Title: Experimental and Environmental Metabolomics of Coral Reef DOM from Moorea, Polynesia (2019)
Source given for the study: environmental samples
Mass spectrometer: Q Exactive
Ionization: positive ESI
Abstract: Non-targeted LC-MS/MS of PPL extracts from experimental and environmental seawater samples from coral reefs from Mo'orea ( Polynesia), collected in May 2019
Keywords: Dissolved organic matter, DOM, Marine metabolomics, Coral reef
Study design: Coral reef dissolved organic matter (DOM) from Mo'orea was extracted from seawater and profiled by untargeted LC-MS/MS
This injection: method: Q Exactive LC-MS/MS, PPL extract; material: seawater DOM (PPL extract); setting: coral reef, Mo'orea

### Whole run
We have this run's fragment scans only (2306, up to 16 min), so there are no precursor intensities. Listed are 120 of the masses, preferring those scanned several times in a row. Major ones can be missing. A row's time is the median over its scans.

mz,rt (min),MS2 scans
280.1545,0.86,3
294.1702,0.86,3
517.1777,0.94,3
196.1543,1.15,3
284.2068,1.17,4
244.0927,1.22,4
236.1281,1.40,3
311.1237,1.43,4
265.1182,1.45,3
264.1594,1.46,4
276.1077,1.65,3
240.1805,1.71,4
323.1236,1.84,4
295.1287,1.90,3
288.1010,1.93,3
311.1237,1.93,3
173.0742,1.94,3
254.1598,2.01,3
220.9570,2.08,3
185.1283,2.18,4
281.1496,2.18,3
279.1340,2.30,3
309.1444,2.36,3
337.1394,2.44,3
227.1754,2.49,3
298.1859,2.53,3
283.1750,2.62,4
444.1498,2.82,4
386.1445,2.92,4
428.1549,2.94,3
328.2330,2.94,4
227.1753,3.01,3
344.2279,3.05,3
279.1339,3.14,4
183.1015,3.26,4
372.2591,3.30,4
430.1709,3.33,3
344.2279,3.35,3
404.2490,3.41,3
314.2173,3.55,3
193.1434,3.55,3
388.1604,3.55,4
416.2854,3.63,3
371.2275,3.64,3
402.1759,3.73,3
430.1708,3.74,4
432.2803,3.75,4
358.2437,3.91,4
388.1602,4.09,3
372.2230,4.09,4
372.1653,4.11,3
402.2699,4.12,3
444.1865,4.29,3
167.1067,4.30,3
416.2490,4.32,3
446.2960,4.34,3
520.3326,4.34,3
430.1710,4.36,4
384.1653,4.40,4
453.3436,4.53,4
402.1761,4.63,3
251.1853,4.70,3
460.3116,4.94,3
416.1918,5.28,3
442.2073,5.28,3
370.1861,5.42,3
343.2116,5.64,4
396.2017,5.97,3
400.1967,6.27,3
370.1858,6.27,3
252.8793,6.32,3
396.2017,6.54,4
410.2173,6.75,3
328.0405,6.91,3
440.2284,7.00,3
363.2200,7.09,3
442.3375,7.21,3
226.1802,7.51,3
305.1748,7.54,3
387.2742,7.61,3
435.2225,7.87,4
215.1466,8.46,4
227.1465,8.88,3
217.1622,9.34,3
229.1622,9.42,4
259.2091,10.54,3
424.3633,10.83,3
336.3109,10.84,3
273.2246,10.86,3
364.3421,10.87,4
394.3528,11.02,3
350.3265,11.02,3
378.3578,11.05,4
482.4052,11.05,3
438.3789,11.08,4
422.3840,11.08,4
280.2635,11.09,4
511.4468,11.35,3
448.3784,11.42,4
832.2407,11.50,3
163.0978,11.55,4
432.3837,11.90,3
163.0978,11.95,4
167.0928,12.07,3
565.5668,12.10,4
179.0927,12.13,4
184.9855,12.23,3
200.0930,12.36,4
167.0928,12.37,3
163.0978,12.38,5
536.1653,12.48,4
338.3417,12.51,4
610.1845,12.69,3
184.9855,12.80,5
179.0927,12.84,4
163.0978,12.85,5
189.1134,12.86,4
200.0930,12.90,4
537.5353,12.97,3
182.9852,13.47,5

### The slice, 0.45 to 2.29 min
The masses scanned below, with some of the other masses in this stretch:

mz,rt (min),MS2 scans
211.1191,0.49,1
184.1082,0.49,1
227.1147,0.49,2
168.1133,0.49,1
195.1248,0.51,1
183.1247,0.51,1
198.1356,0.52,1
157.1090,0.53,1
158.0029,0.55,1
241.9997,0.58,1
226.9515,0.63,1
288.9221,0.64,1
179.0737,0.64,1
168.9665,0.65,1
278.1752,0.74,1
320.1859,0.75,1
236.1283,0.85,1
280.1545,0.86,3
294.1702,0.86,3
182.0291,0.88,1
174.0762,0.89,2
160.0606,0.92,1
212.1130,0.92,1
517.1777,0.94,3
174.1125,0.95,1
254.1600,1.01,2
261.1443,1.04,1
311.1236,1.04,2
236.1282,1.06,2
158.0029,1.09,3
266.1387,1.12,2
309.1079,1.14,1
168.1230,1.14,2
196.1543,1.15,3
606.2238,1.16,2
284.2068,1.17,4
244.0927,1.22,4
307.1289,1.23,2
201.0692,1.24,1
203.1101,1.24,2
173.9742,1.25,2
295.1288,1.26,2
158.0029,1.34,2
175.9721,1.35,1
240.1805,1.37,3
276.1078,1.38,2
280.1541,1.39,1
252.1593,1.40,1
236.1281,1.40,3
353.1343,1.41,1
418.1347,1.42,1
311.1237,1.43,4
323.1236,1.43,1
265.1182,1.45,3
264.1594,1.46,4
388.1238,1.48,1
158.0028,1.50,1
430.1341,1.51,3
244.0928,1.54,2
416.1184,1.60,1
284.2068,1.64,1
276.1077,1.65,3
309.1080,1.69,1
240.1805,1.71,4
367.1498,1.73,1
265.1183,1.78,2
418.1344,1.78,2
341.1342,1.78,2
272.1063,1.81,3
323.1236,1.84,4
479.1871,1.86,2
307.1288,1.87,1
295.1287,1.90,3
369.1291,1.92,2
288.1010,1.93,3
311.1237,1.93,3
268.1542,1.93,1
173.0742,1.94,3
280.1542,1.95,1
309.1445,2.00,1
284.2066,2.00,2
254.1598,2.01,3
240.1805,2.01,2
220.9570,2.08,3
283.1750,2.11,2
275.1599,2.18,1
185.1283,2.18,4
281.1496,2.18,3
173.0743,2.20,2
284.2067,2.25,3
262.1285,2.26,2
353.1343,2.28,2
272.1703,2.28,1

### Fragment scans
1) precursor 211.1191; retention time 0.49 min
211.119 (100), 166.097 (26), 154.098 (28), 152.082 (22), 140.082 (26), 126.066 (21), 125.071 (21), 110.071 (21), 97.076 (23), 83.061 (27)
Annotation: Best ion formula, uncertain: C9H15N4O2+. This ion alone may not settle the call. Confidence 0.88.

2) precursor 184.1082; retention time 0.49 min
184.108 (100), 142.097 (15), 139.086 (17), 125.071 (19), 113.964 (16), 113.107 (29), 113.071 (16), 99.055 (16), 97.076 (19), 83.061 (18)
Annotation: Ion formula C8H14N3O2+; adduct and structure open. Confidence 0.96.

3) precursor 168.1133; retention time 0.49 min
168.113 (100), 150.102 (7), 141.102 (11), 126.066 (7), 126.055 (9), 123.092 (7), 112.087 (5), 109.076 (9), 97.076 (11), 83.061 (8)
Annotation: Ion formula C8H14N3O+; adduct and structure open. Confidence 0.98.

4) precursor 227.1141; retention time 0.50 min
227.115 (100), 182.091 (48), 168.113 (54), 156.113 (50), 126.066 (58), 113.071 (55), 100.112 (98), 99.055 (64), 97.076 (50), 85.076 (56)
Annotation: Best ion formula, uncertain: C9H15N4O3+. Confidence 0.73.

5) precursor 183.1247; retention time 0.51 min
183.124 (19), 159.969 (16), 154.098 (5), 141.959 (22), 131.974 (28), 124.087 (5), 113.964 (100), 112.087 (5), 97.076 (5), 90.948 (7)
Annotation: Ion C8H15N4O+, likely [M+H]+ of C8H14N4O; structure open. Some main peaks are unassigned, so the spectrum may be mixed.

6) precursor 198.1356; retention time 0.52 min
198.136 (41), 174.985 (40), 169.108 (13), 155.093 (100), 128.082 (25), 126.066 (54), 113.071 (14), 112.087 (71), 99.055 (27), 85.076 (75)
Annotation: By mass alone: 155.093 C6H11N4O+, 126.066 C5H8N3O+, 112.087 C5H10N3+, 99.055 C4H7N2O+, 85.076 C4H9N2+. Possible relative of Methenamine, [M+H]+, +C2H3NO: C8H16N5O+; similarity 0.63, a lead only.

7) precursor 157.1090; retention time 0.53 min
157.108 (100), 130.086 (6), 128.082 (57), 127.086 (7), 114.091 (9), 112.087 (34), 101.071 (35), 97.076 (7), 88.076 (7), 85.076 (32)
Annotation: Precursor loses CH3NO to 112.087. By mass alone: 128.082 C5H10N3O+, 114.091 C6H12NO+, 112.087 C5H10N3+, 101.071 C4H9N2O+, 85.076 C4H9N2+.

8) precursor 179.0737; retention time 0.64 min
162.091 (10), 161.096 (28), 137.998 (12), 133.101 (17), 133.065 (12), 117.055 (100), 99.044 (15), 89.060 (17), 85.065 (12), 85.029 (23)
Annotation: Ion formula C7H15O3S+; adduct and structure open. Confidence 0.96.

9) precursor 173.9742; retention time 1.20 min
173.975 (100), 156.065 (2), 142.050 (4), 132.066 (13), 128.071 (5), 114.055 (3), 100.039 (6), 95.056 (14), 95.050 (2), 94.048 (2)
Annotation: Best ion formula, uncertain: C5H6BrN2+. The selected precursor is its M+1 isotope peak.

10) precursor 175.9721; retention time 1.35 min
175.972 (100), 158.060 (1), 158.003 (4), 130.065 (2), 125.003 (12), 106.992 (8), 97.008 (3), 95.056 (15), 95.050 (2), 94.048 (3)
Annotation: Unassigned.

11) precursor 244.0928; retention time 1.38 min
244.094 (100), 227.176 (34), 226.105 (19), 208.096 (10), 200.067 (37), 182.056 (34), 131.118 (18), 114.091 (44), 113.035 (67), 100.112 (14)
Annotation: Best ion formula, uncertain: C9H14N3O5+. Confidence 0.77.

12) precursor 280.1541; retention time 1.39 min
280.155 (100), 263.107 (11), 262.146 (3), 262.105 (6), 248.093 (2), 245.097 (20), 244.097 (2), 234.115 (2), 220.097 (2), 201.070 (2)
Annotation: Ion formula C15H22NO4+; adduct and structure open. This scan alone may not settle the call.

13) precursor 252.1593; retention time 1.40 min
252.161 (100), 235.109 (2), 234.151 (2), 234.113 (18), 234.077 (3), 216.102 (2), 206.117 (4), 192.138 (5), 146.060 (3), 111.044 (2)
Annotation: Precursor loses C2H6O to 206.117, C2H4O2 to 192.138. Best ion formula, uncertain: C14H22NO3+.

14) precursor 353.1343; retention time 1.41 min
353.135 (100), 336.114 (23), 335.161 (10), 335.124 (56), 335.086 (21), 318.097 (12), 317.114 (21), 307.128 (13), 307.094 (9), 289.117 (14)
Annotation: Precursor loses H2O to 335.124, 2 H2O to 317.114, CH2O2 to 307.128, CH2O2 + H2O to 289.117. Best ion formula, uncertain: C16H21N2O7+. Confidence 0.85.

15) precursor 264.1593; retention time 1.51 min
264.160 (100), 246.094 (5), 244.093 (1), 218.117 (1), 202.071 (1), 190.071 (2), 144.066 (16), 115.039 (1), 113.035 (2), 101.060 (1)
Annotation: Best ion formula, uncertain: C15H22NO3+. Confidence 0.80.

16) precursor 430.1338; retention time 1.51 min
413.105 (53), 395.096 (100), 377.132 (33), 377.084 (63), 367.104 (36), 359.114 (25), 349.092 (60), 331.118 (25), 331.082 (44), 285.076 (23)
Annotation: Precursor loses H2O + NH3 to 395.096. Ion formula C18H24NO11+; adduct and structure open. Confidence 0.99.

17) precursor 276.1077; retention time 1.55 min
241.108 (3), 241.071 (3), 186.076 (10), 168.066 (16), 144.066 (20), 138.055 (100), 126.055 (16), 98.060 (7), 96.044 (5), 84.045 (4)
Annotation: Precursor loses C5H8O4 to 144.066. Likely N-Acetylmuramic Acid, CC(=O)NC1C(O)OC(CO)C(O)C1OC(C)C(=O)O (C11H19NO8, [M+H-H2O]+). Confidence 0.76. Class: Organooxygen compounds.
Ranked candidates: N-Acetylmuramic Acid, CC(=O)NC1C(O)OC(CO)C(O)C1OC(C)C(=O)O as [M+H-H2O]+: 0.76 | CC(O)=NC1C2OCC(O2)C(O)C1OC(C)C(=O)O as [M+H]+: 0.13 | other: 0.11

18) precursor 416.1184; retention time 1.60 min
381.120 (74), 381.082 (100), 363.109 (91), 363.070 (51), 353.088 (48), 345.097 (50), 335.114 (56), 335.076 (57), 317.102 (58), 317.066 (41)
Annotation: Precursor loses H2O + NH3 to 381.082. Ion C17H22NO11+, likely [M+NH4]+ of C17H18O11; structure open. Confidence 0.86.

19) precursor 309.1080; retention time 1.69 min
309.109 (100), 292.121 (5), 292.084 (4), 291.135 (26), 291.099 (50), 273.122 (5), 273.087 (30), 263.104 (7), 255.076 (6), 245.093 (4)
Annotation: Precursor loses 2 H2O to 273.087, 3 H2O to 255.076. Ion formula C14H17N2O6+; adduct and structure open.

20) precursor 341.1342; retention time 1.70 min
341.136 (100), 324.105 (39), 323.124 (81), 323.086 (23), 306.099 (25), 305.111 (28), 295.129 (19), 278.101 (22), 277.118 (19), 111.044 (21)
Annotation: Precursor loses H2O to 323.124, CH2O2 to 295.129, CH2O2 + H2O to 277.118. Ion C15H21N2O7+, likely [M+H]+ of C15H20N2O7; structure open. Confidence 0.87. Class: Carboxylic acids and derivatives.

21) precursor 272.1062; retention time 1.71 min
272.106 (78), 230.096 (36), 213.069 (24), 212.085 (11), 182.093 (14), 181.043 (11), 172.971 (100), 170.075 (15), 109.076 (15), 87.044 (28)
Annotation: Precursor loses C2H2O to 230.096, C2H4O2 to 212.085, C3H9NO2 to 181.043. Ion C11H18N3O3S+, likely [M+H]+ of C11H17N3O3S; structure open. Confidence 0.90. Class: Carboxylic acids and derivatives.
Ranked candidates for C11H17N3O3S [M+H]+: COC(=O)C(Cc1c(SC)ncn1C)NC(C)=O (in silico): 0.11 | other: 0.89

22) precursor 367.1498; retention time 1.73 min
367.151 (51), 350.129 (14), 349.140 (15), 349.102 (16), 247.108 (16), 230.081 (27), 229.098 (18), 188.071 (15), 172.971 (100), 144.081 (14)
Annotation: Precursor loses H2O to 349.140. Tentatively Tryptophan 2-C-mannoside, NC(Cc1c(C2OC(CO)C(O)C(O)C2O)[nH]c2ccccc12)C(=O)O (C17H22N2O7, [M+H]+). Confidence 0.56.
Ranked candidates for C17H22N2O7 [M+H]+: Tryptophan 2-C-mannoside, NC(Cc1c(C2OC(CO)C(O)C(O)C2O)[nH]c2ccccc12)C(=O)O: 0.56 | O=C(O)C1Cc2c([nH]c3ccccc23)C(C(O)C(O)C(O)C(O)CO)N1: 0.10 | 1-beta-D-Glucopyranosyl-L-tryptophan, NC(Cc1cn(C2OC(CO)C(O)C(O)C2O)c2ccccc12)C(=O)O: 0.06 | other: 0.28

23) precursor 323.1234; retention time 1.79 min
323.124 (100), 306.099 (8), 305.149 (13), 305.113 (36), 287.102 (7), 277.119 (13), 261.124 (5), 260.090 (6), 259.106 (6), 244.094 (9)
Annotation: Elutes with scan 20, and together they fit one molecule, C15H20N2O7, as [M+H]+ there and [M+H-H2O]+ here. The ion is then C15H19N2O6+.

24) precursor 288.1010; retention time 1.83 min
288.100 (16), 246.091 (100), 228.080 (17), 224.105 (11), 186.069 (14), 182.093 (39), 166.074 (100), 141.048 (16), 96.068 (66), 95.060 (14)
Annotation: Precursor loses C2H2O to 246.091, C2H4O2 to 228.080. Ion C11H18N3O4S+, likely [M+H]+ of C11H17N3O4S; structure open. Confidence 0.87. Class: Carboxylic acids and derivatives.

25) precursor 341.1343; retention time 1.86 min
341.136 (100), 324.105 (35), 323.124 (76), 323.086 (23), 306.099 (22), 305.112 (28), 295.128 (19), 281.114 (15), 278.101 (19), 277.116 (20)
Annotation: Precursor loses H2O to 323.124, CH2O2 to 295.128, C2H4O2 to 281.114. Ion C15H21N2O7+, likely [M+H]+ of C15H20N2O7; structure open. Confidence 0.86. Class: Carboxylic acids and derivatives.

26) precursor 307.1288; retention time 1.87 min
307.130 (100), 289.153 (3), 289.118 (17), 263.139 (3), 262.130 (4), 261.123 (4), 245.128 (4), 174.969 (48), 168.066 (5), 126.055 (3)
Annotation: Precursor loses H2O to 289.118. Ion formula C15H19N2O5+; adduct and structure open. This scan alone may not settle the call.

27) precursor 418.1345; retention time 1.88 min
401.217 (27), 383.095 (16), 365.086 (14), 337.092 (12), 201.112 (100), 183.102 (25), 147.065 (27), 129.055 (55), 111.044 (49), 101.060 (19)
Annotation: Best ion formula, uncertain: C17H24NO11+. Confidence 0.58.

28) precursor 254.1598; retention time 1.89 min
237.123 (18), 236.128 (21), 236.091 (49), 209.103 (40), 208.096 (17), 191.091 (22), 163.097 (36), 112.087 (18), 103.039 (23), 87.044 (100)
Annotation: Precursor loses C2H7N to 209.103, C3H9NO2 to 163.097. Ion C10H24NO6+, likely [M+NH4]+ of C10H20O6; structure open. Confidence 0.75.

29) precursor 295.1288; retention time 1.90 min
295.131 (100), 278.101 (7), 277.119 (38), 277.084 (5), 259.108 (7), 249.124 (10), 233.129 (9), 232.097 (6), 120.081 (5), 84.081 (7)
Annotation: Precursor loses NH3 to 278.101, H2O to 277.119, 2 H2O to 259.108, CH2O2 to 249.124. Ion formula C14H19N2O5+; adduct and structure open.

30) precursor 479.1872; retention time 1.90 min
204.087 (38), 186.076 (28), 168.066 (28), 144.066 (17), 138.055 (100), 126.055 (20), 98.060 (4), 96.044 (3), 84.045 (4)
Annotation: [M+H-H2O]+ of C19H32N2O13; probably (NAG)(NAM)-None, CC(=O)NC1C(OC2C(CO)OC(O)C(NC(C)=O)C2OC(C)C(=O)O)OC(CO)C(O)C1O or a near isomer. Confidence 0.82. Class: Organooxygen compounds.
Ranked candidates: (NAG)(NAM)-None, CC(=O)NC1C(OC2C(CO)OC(O)C(NC(C)=O)C2OC(C)C(=O)O)OC(CO)C(O)C1O as [M+H-H2O]+: 0.48 | (NAG)(anNAM)-None, CC(=O)NC1C(OC2C3COC(O3)C(NC(C)=O)C2OC(C)C(=O)O)OC(CO)C(O)C1O as [M+H]+: 0.07 | beta-MurNAc-(1->4)-GlcpNAc, CC(=O)NC1C(O)OC(CO)C(OC2OC(CO)C(O)C(OC(C)C(=O)O)C2NC(C)=O)C1O as [M+H-H2O]+: 0.07 | CC(=O)NC1C(OC(=O)C(C)OC2C(O)C(CO)OC(O)C2NC(C)=O)OC(CO)C(O)C1O as [M+H-H2O]+: 0.03 | other: 0.35

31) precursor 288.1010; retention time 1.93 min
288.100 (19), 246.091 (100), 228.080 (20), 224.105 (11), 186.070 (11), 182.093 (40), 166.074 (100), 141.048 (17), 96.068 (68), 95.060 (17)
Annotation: Precursor loses C2H2O to 246.091, C2H4O2 to 228.080. Ion C11H18N3O4S+, likely [M+H]+ of C11H17N3O4S; structure open. Confidence 0.88. Class: Carboxylic acids and derivatives.

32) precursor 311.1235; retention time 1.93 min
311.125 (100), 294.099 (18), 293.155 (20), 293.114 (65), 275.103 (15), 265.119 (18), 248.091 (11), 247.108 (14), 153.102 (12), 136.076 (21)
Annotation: Precursor loses H2O to 293.114, 2 H2O to 275.103, CH2O2 to 265.119, CH2O2 + H2O to 247.108. Ion C14H19N2O6+, likely [M+H]+ of C14H18N2O6; structure open. Confidence 0.74.

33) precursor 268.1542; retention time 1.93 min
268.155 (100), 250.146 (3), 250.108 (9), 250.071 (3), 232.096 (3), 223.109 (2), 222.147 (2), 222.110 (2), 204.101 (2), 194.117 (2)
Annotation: Ion formula C14H22NO4+; adduct and structure open. This scan alone may not settle the call.

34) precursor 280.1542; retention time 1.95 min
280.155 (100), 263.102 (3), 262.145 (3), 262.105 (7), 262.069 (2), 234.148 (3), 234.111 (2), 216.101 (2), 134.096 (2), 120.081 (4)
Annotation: Precursor loses H2O to 262.145, CH2O2 to 234.148, C6H10O4 to 134.096. Ion formula C15H22NO4+; adduct and structure open. Confidence 0.93.

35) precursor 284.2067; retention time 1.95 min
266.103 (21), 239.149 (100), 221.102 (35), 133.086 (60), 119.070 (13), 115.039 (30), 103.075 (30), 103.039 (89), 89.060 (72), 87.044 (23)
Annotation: Precursor loses C2H7N to 239.149. Ion C12H30NO6+, likely [M+NH4]+ of C12H26O6; structure open. Confidence 0.90.

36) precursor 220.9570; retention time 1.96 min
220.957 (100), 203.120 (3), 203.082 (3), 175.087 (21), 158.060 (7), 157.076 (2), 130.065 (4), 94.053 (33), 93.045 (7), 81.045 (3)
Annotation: No confident match or formula.

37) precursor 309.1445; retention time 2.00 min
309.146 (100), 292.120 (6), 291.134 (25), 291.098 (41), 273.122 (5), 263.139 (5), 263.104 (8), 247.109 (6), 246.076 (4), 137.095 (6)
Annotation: Precursor loses H2O to 291.134, CH2O2 to 263.139. Ion formula C15H21N2O5+; adduct and structure open.

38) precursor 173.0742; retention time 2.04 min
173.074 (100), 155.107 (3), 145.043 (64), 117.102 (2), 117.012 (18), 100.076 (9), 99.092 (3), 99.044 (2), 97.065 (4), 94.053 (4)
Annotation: Precursor loses C2H4 to 145.043, C4H8 to 117.012. Ion C7H13N2OS+, likely [M+H]+ of C7H12N2OS; structure open. Confidence 0.75.

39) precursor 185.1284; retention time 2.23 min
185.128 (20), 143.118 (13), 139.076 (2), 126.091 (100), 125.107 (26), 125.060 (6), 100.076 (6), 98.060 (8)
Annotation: Ion formula C9H17N2O2+; adduct and structure open. Confidence 0.99.

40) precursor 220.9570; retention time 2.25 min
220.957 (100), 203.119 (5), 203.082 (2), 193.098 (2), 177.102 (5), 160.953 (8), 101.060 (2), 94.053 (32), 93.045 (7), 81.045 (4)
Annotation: Unassigned.

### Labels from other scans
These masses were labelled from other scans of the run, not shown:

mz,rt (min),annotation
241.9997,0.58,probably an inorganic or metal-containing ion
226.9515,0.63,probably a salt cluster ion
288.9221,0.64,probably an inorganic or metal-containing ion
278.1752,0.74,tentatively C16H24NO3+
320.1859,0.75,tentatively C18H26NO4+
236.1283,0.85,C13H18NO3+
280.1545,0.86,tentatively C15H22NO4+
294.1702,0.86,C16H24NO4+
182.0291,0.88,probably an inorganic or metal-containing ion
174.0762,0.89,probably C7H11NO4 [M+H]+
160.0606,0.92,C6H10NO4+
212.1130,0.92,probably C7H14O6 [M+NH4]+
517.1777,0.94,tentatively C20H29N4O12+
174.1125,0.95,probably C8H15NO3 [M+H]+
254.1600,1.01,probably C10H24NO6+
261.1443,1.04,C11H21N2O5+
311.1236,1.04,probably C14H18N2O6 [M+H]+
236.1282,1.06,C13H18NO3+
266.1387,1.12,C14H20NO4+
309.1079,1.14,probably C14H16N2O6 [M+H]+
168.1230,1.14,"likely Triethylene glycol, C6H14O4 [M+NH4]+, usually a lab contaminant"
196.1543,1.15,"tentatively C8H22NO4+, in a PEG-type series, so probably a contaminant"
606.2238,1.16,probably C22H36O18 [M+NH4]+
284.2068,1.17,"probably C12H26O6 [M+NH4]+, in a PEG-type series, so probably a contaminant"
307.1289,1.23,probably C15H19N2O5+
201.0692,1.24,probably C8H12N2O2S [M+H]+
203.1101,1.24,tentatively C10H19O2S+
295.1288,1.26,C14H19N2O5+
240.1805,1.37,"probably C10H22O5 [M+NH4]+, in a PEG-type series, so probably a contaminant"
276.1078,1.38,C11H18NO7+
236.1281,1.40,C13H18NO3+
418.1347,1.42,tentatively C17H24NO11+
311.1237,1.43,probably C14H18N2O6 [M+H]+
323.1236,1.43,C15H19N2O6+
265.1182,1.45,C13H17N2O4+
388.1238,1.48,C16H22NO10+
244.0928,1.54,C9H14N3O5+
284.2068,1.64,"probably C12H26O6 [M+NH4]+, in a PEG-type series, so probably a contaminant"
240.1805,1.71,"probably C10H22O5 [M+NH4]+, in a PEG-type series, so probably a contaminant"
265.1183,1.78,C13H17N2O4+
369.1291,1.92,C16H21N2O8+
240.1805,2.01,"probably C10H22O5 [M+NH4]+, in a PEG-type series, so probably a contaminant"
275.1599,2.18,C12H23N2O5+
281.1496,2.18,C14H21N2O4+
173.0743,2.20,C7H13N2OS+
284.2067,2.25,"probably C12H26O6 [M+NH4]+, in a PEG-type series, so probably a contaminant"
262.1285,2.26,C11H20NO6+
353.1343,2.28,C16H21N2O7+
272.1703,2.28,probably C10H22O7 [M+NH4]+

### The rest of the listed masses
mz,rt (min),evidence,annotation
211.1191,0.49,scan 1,tentatively C9H15N4O2+
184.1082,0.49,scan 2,C8H14N3O2+
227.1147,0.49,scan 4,tentatively C9H15N4O3+
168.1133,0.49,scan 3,C8H14N3O+
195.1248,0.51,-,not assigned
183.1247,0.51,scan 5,probably C8H14N4O [M+H]+ (the spectrum may be mixed)
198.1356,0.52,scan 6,not assigned
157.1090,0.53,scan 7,not assigned
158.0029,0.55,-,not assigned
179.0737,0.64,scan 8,C7H15O3S+
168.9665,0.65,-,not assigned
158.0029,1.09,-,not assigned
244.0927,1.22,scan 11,tentatively C9H14N3O5+
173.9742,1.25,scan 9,perhaps an isotope peak of C5H6BrN2+
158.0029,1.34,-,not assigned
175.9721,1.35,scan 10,not assigned
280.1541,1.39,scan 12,probably C15H22NO4+
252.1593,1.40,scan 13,tentatively C14H22NO3+
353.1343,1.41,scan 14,tentatively C16H21N2O7+
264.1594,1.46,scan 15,tentatively C15H22NO3+
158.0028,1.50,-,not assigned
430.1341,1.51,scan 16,C18H24NO11+
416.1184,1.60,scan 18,probably C17H18O11 [M+NH4]+
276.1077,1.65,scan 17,"likely N-Acetylmuramic Acid, C11H19NO8 [M+H-H2O]+"
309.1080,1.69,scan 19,probably C14H17N2O6+
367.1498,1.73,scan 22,"tentatively Tryptophan 2-C-mannoside, C17H22N2O7 [M+H]+"
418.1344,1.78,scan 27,tentatively C17H24NO11+
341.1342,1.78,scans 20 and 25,probably C15H20N2O7 [M+H]+
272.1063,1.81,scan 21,probably C11H17N3O3S [M+H]+
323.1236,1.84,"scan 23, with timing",probably [M+H-H2O]+ of the molecule that gives 341.1342 (C15H20N2O7)
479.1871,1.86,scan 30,"likely (NAG)(NAM)-None or an isomer, C19H32N2O13 [M+H-H2O]+"
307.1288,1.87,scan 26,probably C15H19N2O5+
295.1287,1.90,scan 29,probably C14H19N2O5+
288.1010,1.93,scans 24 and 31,probably C11H17N3O4S [M+H]+
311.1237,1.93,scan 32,probably C14H18N2O6 [M+H]+
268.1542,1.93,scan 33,probably C14H22NO4+
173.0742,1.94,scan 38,probably C7H12N2OS [M+H]+
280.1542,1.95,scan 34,C15H22NO4+
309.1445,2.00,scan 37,probably C15H21N2O5+
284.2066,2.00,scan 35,"probably C12H26O6 [M+NH4]+, in a PEG-type series, so probably a contaminant"
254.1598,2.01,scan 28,probably C10H20O6 [M+NH4]+
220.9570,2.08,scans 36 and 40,not assigned
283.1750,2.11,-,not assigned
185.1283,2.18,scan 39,C9H17N2O2+

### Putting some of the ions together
- At 1.78 min, 2 masses probably come from one molecule, C15H20N2O7: 341.1342 [M+H]+ and 323.1236 [M+H-H2O]+.